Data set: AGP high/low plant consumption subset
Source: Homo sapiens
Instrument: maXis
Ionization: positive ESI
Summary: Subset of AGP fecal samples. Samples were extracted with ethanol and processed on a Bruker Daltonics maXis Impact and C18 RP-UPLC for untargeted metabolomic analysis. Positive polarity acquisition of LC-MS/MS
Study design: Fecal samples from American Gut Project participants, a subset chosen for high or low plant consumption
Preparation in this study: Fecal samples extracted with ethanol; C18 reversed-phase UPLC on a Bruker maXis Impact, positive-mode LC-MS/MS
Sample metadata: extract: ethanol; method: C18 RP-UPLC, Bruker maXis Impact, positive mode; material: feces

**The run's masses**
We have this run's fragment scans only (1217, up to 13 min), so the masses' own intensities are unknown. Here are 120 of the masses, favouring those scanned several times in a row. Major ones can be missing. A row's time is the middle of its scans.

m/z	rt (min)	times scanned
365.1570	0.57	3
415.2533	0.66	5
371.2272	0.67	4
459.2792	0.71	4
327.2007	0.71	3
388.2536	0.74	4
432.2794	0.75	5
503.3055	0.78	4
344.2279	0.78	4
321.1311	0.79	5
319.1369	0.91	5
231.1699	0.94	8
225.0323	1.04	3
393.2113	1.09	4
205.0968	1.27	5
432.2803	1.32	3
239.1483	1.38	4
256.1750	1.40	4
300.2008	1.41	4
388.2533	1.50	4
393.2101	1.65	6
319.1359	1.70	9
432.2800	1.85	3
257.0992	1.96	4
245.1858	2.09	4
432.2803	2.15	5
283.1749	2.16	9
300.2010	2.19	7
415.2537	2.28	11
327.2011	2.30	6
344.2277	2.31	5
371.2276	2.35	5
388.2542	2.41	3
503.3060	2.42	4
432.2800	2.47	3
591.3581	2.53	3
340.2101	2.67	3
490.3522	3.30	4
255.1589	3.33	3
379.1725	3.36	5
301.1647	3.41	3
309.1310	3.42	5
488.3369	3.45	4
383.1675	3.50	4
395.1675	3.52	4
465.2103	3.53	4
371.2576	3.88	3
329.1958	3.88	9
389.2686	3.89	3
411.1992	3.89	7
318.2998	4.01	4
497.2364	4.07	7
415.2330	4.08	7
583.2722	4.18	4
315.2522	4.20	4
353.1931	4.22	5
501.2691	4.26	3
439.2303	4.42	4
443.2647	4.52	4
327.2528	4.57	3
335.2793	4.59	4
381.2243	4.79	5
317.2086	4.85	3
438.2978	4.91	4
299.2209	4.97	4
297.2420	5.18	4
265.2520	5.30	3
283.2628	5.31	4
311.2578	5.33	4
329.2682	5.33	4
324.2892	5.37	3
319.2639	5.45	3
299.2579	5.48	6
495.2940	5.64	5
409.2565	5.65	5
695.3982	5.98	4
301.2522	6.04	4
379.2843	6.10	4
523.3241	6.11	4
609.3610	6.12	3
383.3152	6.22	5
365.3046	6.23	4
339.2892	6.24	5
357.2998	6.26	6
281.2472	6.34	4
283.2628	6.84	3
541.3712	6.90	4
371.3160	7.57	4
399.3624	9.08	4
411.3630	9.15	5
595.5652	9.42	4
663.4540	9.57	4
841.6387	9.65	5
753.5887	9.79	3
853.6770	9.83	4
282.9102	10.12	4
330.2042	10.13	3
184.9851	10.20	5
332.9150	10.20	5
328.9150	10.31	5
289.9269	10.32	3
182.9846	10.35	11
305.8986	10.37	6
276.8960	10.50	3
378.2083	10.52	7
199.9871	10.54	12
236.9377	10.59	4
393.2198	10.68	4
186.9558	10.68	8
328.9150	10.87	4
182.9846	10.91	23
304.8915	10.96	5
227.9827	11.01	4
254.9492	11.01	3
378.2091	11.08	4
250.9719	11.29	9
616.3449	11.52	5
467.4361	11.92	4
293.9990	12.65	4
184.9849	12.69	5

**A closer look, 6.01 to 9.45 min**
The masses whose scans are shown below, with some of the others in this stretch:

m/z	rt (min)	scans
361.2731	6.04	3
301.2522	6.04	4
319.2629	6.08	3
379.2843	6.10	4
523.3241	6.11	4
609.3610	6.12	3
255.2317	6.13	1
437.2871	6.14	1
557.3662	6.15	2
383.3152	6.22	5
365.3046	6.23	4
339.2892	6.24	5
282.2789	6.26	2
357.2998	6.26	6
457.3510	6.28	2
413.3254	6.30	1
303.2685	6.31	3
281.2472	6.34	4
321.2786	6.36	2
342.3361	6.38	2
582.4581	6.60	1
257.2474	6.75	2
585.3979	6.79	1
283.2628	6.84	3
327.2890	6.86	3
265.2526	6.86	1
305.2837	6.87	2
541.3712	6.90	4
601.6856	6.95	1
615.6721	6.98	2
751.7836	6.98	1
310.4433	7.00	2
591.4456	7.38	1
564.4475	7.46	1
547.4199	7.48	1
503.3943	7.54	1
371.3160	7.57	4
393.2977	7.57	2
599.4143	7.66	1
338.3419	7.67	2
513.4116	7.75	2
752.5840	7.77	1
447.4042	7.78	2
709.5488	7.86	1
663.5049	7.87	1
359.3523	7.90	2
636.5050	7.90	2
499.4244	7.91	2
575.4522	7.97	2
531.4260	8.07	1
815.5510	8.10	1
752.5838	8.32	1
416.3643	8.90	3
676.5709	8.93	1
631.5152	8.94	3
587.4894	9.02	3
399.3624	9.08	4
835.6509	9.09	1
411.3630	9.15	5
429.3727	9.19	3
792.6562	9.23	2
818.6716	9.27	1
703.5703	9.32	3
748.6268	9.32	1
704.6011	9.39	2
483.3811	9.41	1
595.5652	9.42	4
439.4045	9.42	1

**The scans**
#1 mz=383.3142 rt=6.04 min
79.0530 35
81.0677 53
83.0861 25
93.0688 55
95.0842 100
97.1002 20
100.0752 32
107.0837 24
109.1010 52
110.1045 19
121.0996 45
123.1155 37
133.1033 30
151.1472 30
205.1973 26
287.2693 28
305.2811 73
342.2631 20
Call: Composition C23H43O4+; not identified further.
Peak assignments:
- 305.2811 C21H37O+ (loss of C2H6O3)
- 151.1472 C11H19+
- 123.1155 C9H15+
- 121.0996 C9H13+
- 109.1010 C8H13+
- 97.1002 C7H13+
- 95.0842 C7H11+
- 93.0688 C7H9+
- 79.0530 C6H7+

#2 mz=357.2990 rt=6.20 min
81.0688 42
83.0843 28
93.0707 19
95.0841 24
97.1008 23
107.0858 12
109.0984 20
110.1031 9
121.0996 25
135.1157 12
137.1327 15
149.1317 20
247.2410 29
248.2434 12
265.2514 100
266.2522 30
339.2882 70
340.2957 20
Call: [M+H]+ of C21H40O4. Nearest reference: MG 18:1; the fit is partial. The chain is known only by its carbons and double bonds.
Peak assignments:
- 339.2882 C21H39O3+ (loss of H2O)
- 265.2514 C18H33O+ (loss of C3H8O3)
- 247.2410 C18H31+
- 149.1317 C11H17+
- 135.1157 C10H15+
- 121.0996 C9H13+
- 107.0858 C8H11+
- 97.1008 C7H13+
- 95.0841 C7H11+
- 83.0843 C6H11+
- 81.0688 C6H9+

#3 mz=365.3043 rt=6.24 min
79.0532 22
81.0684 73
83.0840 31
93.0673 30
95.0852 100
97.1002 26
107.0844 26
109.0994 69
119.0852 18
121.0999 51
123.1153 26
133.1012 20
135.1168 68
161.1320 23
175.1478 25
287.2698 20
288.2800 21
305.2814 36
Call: Composition C23H41O3+; not identified further.
Peak assignments:
- 305.2814 C21H37O+ (loss of C2H4O2)
- 288.2800 C21H36+•
- 175.1478 C13H19+
- 161.1320 C12H17+
- 135.1168 C10H15+
- 133.1012 C10H13+
- 123.1153 C9H15+
- 121.0999 C9H13+
- 119.0852 C9H11+
- 107.0844 C8H11+
- 97.1002 C7H13+
- 95.0852 C7H11+
- 79.0532 C6H7+

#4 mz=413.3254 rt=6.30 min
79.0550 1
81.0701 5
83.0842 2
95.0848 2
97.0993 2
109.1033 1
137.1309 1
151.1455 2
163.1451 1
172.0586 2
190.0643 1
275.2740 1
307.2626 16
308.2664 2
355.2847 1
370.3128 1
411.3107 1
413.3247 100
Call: Best ion formula, uncertain: C24H45O5+.
Peak assignments:
- 413.3247 C24H45O5+ (precursor)
- 307.2626 C20H35O2+
- 137.1309 C10H17+
- 95.0848 C7H11+
- 83.0842 C6H11+
- 81.0701 C6H9+
Structure candidates for C24H44O5 [M+H]+, most likely first:
- CCCCCC=CCC=CCCCCCCCC(=O)OCCOCCOCCO (0.32)
- CCCCCCCCCCCCCCCCC1(OC)C=CC(CC(=O)OC)OO1 (0.18)
- ethyl 8-acetyl-12-acetyloxy-8-methylheptadecanoate, CCCCCC(CCCC(C)(CCCCCCC(=O)OCC)C(C)=O)OC(C)=O (0.05)
- CCCCC(C)(C)C(O)CCC1CCC2(OCCO2)C1CCCCCCC(=O)O (0.03)
- none of these (0.42)

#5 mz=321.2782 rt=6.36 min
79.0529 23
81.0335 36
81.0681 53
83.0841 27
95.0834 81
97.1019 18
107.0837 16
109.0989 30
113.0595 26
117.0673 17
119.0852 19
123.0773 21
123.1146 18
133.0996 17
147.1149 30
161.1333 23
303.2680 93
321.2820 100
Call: By mass alone: 133.0996 C10H13+, 119.0852 C9H11+, 113.0595 C6H9O2+, 83.0841 C6H11+, 81.0335 C5H5O+, 79.0529 C6H7+. No confident formula. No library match.

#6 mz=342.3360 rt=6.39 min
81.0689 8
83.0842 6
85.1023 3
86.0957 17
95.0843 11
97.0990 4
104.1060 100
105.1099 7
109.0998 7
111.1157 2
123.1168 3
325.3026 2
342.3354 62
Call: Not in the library, but it fragments like Leu-C16:0 (CCCCCCCCCCCCCCCC(=O)NC(CC(C)C)C(=O)O) offset by -27.9949 = -CO. That gives C21H43NO2 ([M+H]+). Treat the relationship as a lead only.
Peak assignments:
- 342.3354 C21H44NO2+ (precursor)
- 123.1168 C9H15+
- 109.0998 C8H13+
- 104.1060 C5H14NO+
- 95.0843 C7H11+
- 86.0957 C5H12N+
- 83.0842 C6H11+
- 81.0689 C6H9+

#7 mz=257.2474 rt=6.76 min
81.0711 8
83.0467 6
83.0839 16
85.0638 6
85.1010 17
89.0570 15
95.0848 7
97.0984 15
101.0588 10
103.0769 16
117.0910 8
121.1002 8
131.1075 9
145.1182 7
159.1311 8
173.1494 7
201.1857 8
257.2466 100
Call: Composition C16H33O2+; not identified further.

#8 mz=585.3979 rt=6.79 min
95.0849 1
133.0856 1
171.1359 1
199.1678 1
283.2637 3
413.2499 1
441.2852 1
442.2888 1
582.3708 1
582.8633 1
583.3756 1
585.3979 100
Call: By mass alone: 133.0856 C6H13O3+, 95.0849 C7H11+. Possible markers: 133.0856 (polyethylene glycol unit). No confident formula. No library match.

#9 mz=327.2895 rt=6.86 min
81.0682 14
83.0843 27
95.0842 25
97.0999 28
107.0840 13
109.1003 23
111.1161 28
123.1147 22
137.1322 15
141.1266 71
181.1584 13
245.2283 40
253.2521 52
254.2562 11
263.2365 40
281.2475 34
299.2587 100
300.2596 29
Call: Ion C20H39O3+, likely [M+H]+ of C20H38O3; structure open.
Peak assignments:
- 263.2365 C18H31O+
- 253.2521 C17H33O+ (loss of C3H6O2)
- 181.1584 C12H21O+
- 141.1266 C9H17O+
- 137.1322 C10H17+
- 111.1161 C8H15+
- 109.1003 C8H13+
- 107.0840 C8H11+
- 97.0999 C7H13+
- 95.0842 C7H11+
- 83.0843 C6H11+
Structure candidates for C20H38O3 [M+H]+, most likely first:
- ethyl 10-oxooctadecanoate, CCCCCCCCC(=O)CCCCCCCCC(=O)OCC (0.25)
- none of these (0.75)

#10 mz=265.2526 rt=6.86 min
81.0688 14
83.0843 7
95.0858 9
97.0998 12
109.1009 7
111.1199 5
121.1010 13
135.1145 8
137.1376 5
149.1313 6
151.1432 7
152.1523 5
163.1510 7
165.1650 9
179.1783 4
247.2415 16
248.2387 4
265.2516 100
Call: Composition C18H33O+; not identified further.
Peak assignments:
- 265.2516 C18H33O+ (precursor)
- 247.2415 C18H31+ (loss of H2O)
- 179.1783 C13H23+ (loss of C5H10O)
- 149.1313 C11H17+
- 121.1010 C9H13+
- 109.1009 C8H13+
- 97.0998 C7H13+
- 95.0858 C7H11+
- 83.0843 C6H11+
- 81.0688 C6H9+

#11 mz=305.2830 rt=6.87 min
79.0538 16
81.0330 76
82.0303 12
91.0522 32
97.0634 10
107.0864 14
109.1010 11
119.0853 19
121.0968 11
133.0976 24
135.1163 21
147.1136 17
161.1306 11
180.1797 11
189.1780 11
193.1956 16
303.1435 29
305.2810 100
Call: Best ion formula, uncertain: C21H37O+.

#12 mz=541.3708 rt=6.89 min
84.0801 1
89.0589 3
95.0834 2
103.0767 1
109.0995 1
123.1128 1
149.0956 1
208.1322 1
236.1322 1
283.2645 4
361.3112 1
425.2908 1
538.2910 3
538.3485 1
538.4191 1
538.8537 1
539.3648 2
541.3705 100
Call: By mass alone: 149.0956 C10H13O+, 89.0589 C4H9O2+, 84.0801 C5H10N+. Possible markers: 89.0589 (polyethylene glycol unit), 84.0801 (lysine or pipecolate immonium). No confident formula. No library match.

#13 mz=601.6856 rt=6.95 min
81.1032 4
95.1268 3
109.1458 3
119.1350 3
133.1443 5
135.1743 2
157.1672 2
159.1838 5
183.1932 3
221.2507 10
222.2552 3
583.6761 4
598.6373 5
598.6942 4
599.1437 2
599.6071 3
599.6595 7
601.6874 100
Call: By mass alone: 159.1838 C9H23N2+, 133.1443 C5H17N4+. No confident formula. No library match.

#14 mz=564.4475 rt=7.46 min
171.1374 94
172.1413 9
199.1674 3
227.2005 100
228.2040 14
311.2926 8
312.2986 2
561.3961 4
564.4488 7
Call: Best ion formula, uncertain: C30H62NO8+. Another ion of the same compound would help confirm this.

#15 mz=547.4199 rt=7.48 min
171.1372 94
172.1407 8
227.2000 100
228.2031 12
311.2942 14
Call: [M+H]+ of C30H58O8; a weak lead is CCCCCCCCCCCC(=O)OCCOCCOCCOCCOCCOC(=O)CCCCCCC or something close to it. Likely class: Glycerolipids.
Peak assignments:
- 311.2942 C20H39O2+
- 227.2000 C14H27O2+
- 171.1372 C10H19O2+

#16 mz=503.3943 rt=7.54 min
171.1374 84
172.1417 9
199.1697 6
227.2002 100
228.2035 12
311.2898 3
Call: [M+H]+ of C28H54O7; a weak lead is CCCCCCCCCCCC(=O)OCCOCCOCCOCCOC(=O)CCCCCCC or something close to it.
Peak assignments:
- 227.2002 C14H27O2+
- 171.1374 C10H19O2+

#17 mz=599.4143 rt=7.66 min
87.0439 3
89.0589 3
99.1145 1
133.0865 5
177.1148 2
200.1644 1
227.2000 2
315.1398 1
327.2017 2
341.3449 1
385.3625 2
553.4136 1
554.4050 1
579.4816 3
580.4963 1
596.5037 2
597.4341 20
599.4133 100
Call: Best ion formula, uncertain: C33H59O9+.

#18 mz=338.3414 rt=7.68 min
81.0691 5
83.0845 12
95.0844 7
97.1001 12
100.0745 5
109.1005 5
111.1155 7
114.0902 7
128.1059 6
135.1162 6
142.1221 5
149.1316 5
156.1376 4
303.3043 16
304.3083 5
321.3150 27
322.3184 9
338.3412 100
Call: C22H43NO, seen as [M+H]+: FA 22:1 amide.
Peak assignments:
- 338.3412 C22H44NO+ (precursor)
- 303.3043 C22H39+ (loss of H2O + NH3)
- 156.1376 C9H18NO+
- 149.1316 C11H17+
- 142.1221 C8H16NO+
- 135.1162 C10H15+
- 128.1059 C7H14NO+
- 114.0902 C6H12NO+
- 111.1155 C8H15+
- 109.1005 C8H13+
- 100.0745 C5H10NO+
- 97.1001 C7H13+
- 95.0844 C7H11+
- 83.0845 C6H11+
- 81.0691 C6H9+

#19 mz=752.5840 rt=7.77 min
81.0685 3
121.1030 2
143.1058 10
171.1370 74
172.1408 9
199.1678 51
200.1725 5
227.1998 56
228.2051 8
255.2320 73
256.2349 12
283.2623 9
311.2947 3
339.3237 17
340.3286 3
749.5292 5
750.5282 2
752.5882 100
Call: Ion C40H82NO11+, likely [M+NH4]+ of C40H78O11; structure open.
Peak assignments:
- 752.5882 C40H82NO11+ (precursor)
- 339.3237 C22H43O2+
- 283.2623 C18H35O2+
- 227.1998 C14H27O2+
- 199.1678 C12H23O2+
- 171.1370 C10H19O2+
- 143.1058 C8H15O2+
- 81.0685 C6H9+

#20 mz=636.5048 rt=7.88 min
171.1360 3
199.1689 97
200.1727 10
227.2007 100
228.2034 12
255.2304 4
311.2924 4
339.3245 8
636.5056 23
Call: Composition C34H70NO9+; not identified further.

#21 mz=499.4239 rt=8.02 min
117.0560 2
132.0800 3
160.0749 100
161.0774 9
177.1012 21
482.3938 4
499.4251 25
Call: Level 2: N-behenoyl-5-hydroxytryptamide | C32H54N2O2 | [M+H]+ | CCCCCCCCCCCCCCCCCCCCCC(=O)NCCc1c[nH]c2ccc(O)cc12 Chain isomers are possible.
Peak assignments:
- 499.4251 C32H55N2O2+ (precursor)
- 482.3938 C32H52NO2+ (loss of NH3)
- 177.1012 C10H13N2O+
- 160.0749 C10H10NO+
- 132.0800 C9H10N+

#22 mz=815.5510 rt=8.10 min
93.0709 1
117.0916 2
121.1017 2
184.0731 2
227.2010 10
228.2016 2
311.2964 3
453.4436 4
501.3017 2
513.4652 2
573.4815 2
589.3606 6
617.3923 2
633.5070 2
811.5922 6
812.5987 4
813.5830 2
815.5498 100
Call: No confident formula. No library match.

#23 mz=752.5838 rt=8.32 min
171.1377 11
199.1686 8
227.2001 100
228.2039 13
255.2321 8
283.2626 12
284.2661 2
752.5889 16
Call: Ion C40H82NO11+, likely [M+NH4]+ of C40H78O11; structure open.
Peak assignments:
- 752.5889 C40H82NO11+ (precursor)
- 283.2626 C18H35O2+
- 227.2001 C14H27O2+
- 199.1686 C12H23O2+
- 171.1377 C10H19O2+

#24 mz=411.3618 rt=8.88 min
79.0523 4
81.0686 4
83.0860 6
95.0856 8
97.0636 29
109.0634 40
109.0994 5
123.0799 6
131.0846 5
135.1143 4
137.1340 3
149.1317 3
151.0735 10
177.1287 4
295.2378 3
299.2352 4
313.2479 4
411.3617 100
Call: Ion C29H47O+, likely [M+H]+ of C29H46O; structure open.
Peak assignments:
- 411.3617 C29H47O+ (precursor)
- 299.2352 C21H31O+
- 149.1317 C11H17+
- 131.0846 C10H11+
- 123.0799 C8H11O+
- 109.0634 C7H9O+
- 97.0636 C6H9O+
- 95.0856 C7H11+
- 83.0860 C6H11+
- 81.0686 C6H9+
Structure candidates for C29H46O [M+H]+, most likely first:
- Stigmasta-4,22-dien-3-one, CCC(C=CC(C)C1CCC2C3CCC4=CC(=O)CCC4(C)C3CCC12C)C(C)C (0.21)
- C=C(CCC(C)C1CCC2C3CCC4=CC(=O)CCC4(C)C3CCC12C)C(C)CC (0.03)
- none of these (0.76)

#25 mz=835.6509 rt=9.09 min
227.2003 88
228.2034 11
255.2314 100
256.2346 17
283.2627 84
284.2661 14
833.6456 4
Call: Best ion formula, uncertain: C46H91O12+. Another ion of the same compound would help confirm this.
Peak assignments:
- 283.2627 C18H35O2+
- 255.2314 C16H31O2+
- 227.2003 C14H27O2+

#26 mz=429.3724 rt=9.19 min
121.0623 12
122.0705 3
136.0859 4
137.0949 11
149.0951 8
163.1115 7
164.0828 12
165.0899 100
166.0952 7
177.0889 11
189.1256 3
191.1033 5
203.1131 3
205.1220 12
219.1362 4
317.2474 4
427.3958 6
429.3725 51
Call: Composition C29H49O2+; not identified further.
Peak assignments:
- 429.3725 C29H49O2+ (precursor)
- 219.1362 C14H19O2+
- 205.1220 C13H17O2+
- 165.0899 C10H13O2+
- 164.0828 C10H12O2+•
- 163.1115 C11H15O+
- 149.0951 C10H13O+
- 137.0949 C9H13O+

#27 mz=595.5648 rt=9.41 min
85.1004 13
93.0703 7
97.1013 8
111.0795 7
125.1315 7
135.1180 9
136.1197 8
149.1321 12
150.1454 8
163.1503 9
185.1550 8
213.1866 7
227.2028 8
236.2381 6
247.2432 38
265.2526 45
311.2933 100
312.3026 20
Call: Composition C38H75O4+; not identified further.
Peak assignments:
- 311.2933 C20H39O2+
- 149.1321 C11H17+
- 125.1315 C9H17+
- 111.0795 C7H11O+
- 97.1013 C7H13+
- 85.1004 C6H13+

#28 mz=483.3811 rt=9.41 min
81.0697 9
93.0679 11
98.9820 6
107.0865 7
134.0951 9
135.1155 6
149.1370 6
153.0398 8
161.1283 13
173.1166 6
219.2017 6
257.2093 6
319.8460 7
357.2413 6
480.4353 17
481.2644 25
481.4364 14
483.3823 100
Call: By mass alone: 173.1166 C9H17O3+, 135.1155 C10H15+, 134.0951 C9H12N+, 81.0697 C6H9+. No confident formula. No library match.

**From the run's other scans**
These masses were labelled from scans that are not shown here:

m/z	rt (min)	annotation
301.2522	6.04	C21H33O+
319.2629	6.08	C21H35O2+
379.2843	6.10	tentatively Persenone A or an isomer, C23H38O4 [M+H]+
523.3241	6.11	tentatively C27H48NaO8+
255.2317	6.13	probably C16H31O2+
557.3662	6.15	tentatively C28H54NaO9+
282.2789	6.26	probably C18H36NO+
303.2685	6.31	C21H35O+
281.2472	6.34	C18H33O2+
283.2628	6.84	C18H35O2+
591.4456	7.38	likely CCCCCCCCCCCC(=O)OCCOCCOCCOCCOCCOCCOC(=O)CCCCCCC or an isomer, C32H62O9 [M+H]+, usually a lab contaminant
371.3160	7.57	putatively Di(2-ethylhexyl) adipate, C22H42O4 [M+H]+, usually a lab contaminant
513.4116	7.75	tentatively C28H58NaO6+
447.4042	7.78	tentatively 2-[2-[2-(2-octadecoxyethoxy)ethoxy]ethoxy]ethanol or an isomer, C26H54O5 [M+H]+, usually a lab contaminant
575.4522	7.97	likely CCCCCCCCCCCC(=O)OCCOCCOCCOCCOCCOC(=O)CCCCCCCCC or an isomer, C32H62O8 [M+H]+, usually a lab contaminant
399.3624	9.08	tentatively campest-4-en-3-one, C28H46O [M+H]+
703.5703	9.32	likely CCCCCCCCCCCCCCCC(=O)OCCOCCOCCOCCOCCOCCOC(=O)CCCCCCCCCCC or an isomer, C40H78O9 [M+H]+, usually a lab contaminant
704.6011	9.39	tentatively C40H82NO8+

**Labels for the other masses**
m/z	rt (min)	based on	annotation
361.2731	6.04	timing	probably [M+H-H2O]+ of the molecule that gives 379.2843 (tentatively Persenone A or an isomer)
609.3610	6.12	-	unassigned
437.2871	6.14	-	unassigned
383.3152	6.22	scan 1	C23H43O4+
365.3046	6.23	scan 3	C23H41O3+
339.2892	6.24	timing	probably [M+H-H2O]+ of the molecule that gives 357.2998 (tentatively MG 18:1 or an isomer)
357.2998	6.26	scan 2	tentatively MG 18:1 or an isomer, C21H40O4 [M+H]+
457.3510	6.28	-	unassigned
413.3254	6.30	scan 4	tentatively C24H45O5+
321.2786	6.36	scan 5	unassigned
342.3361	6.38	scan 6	probably C21H43NO2 [M+H]+
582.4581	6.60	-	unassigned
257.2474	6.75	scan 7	probably C16H33O2+
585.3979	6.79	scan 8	unassigned
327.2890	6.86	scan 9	probably C20H38O3 [M+H]+
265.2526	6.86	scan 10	C18H33O+
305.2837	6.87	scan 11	tentatively C21H37O+
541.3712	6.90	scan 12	unassigned
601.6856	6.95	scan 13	unassigned
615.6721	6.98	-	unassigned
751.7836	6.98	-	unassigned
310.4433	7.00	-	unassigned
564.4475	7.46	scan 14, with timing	probably [M+NH4]+ of the molecule that gives 547.4199 (tentatively CCCCCCCCCCCC(=O)OCCOCCOCCOCCOCCOC(=O)CCCCCCC or an isomer), usually a lab contaminant
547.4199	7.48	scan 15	tentatively CCCCCCCCCCCC(=O)OCCOCCOCCOCCOCCOC(=O)CCCCCCC or an isomer, C30H58O8 [M+H]+, usually a lab contaminant
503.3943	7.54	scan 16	tentatively CCCCCCCCCCCC(=O)OCCOCCOCCOCCOC(=O)CCCCCCC or an isomer, C28H54O7 [M+H]+, usually a lab contaminant
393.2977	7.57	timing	probably [M+Na]+ of the molecule that gives 371.3160 (putatively Di(2-ethylhexyl) adipate), usually a lab contaminant
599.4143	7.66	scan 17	tentatively C33H59O9+
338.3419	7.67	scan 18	putatively FA 22:1 amide, C22H43NO [M+H]+, usually a lab contaminant
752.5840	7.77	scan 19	probably C40H78O11 [M+NH4]+
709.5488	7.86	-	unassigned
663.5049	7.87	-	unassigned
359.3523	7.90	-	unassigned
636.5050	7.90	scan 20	probably C34H70NO9+
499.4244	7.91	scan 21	putatively N-behenoyl-5-hydroxytryptamide or an isomer, C32H54N2O2 [M+H]+
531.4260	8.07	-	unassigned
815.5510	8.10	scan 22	unassigned
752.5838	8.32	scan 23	probably C40H78O11 [M+NH4]+
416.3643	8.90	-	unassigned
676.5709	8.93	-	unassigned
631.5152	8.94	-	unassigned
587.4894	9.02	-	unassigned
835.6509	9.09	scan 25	tentatively C46H91O12+
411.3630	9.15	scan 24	probably C29H46O [M+H]+
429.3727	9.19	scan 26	C29H49O2+
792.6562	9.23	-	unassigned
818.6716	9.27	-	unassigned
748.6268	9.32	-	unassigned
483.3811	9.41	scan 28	unassigned
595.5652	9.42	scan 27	C38H75O4+
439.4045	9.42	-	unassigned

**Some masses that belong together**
- At 6.10 min, 2 masses probably come from one molecule, tentatively Persenone A or an isomer (C23H38O4): 379.2843 [M+H]+ and 361.2731 [M+H-H2O]+.
- At 6.26 min, 2 masses probably come from one molecule, tentatively MG 18:1 or an isomer (C21H40O4): 357.2998 [M+H]+ and 339.2892 [M+H-H2O]+.
- At 7.48 min, 2 masses probably come from one molecule, tentatively CCCCCCCCCCCC(=O)OCCOCCOCCOCCOCCOC(=O)CCCCCCC or an isomer (C30H58O8), usually a lab contaminant: 547.4199 [M+H]+ and 564.4475 [M+NH4]+.
- At 7.57 min, 2 masses probably come from one molecule, putatively Di(2-ethylhexyl) adipate (C22H42O4), usually a lab contaminant: 371.3160 [M+H]+ and 393.2977 [M+Na]+.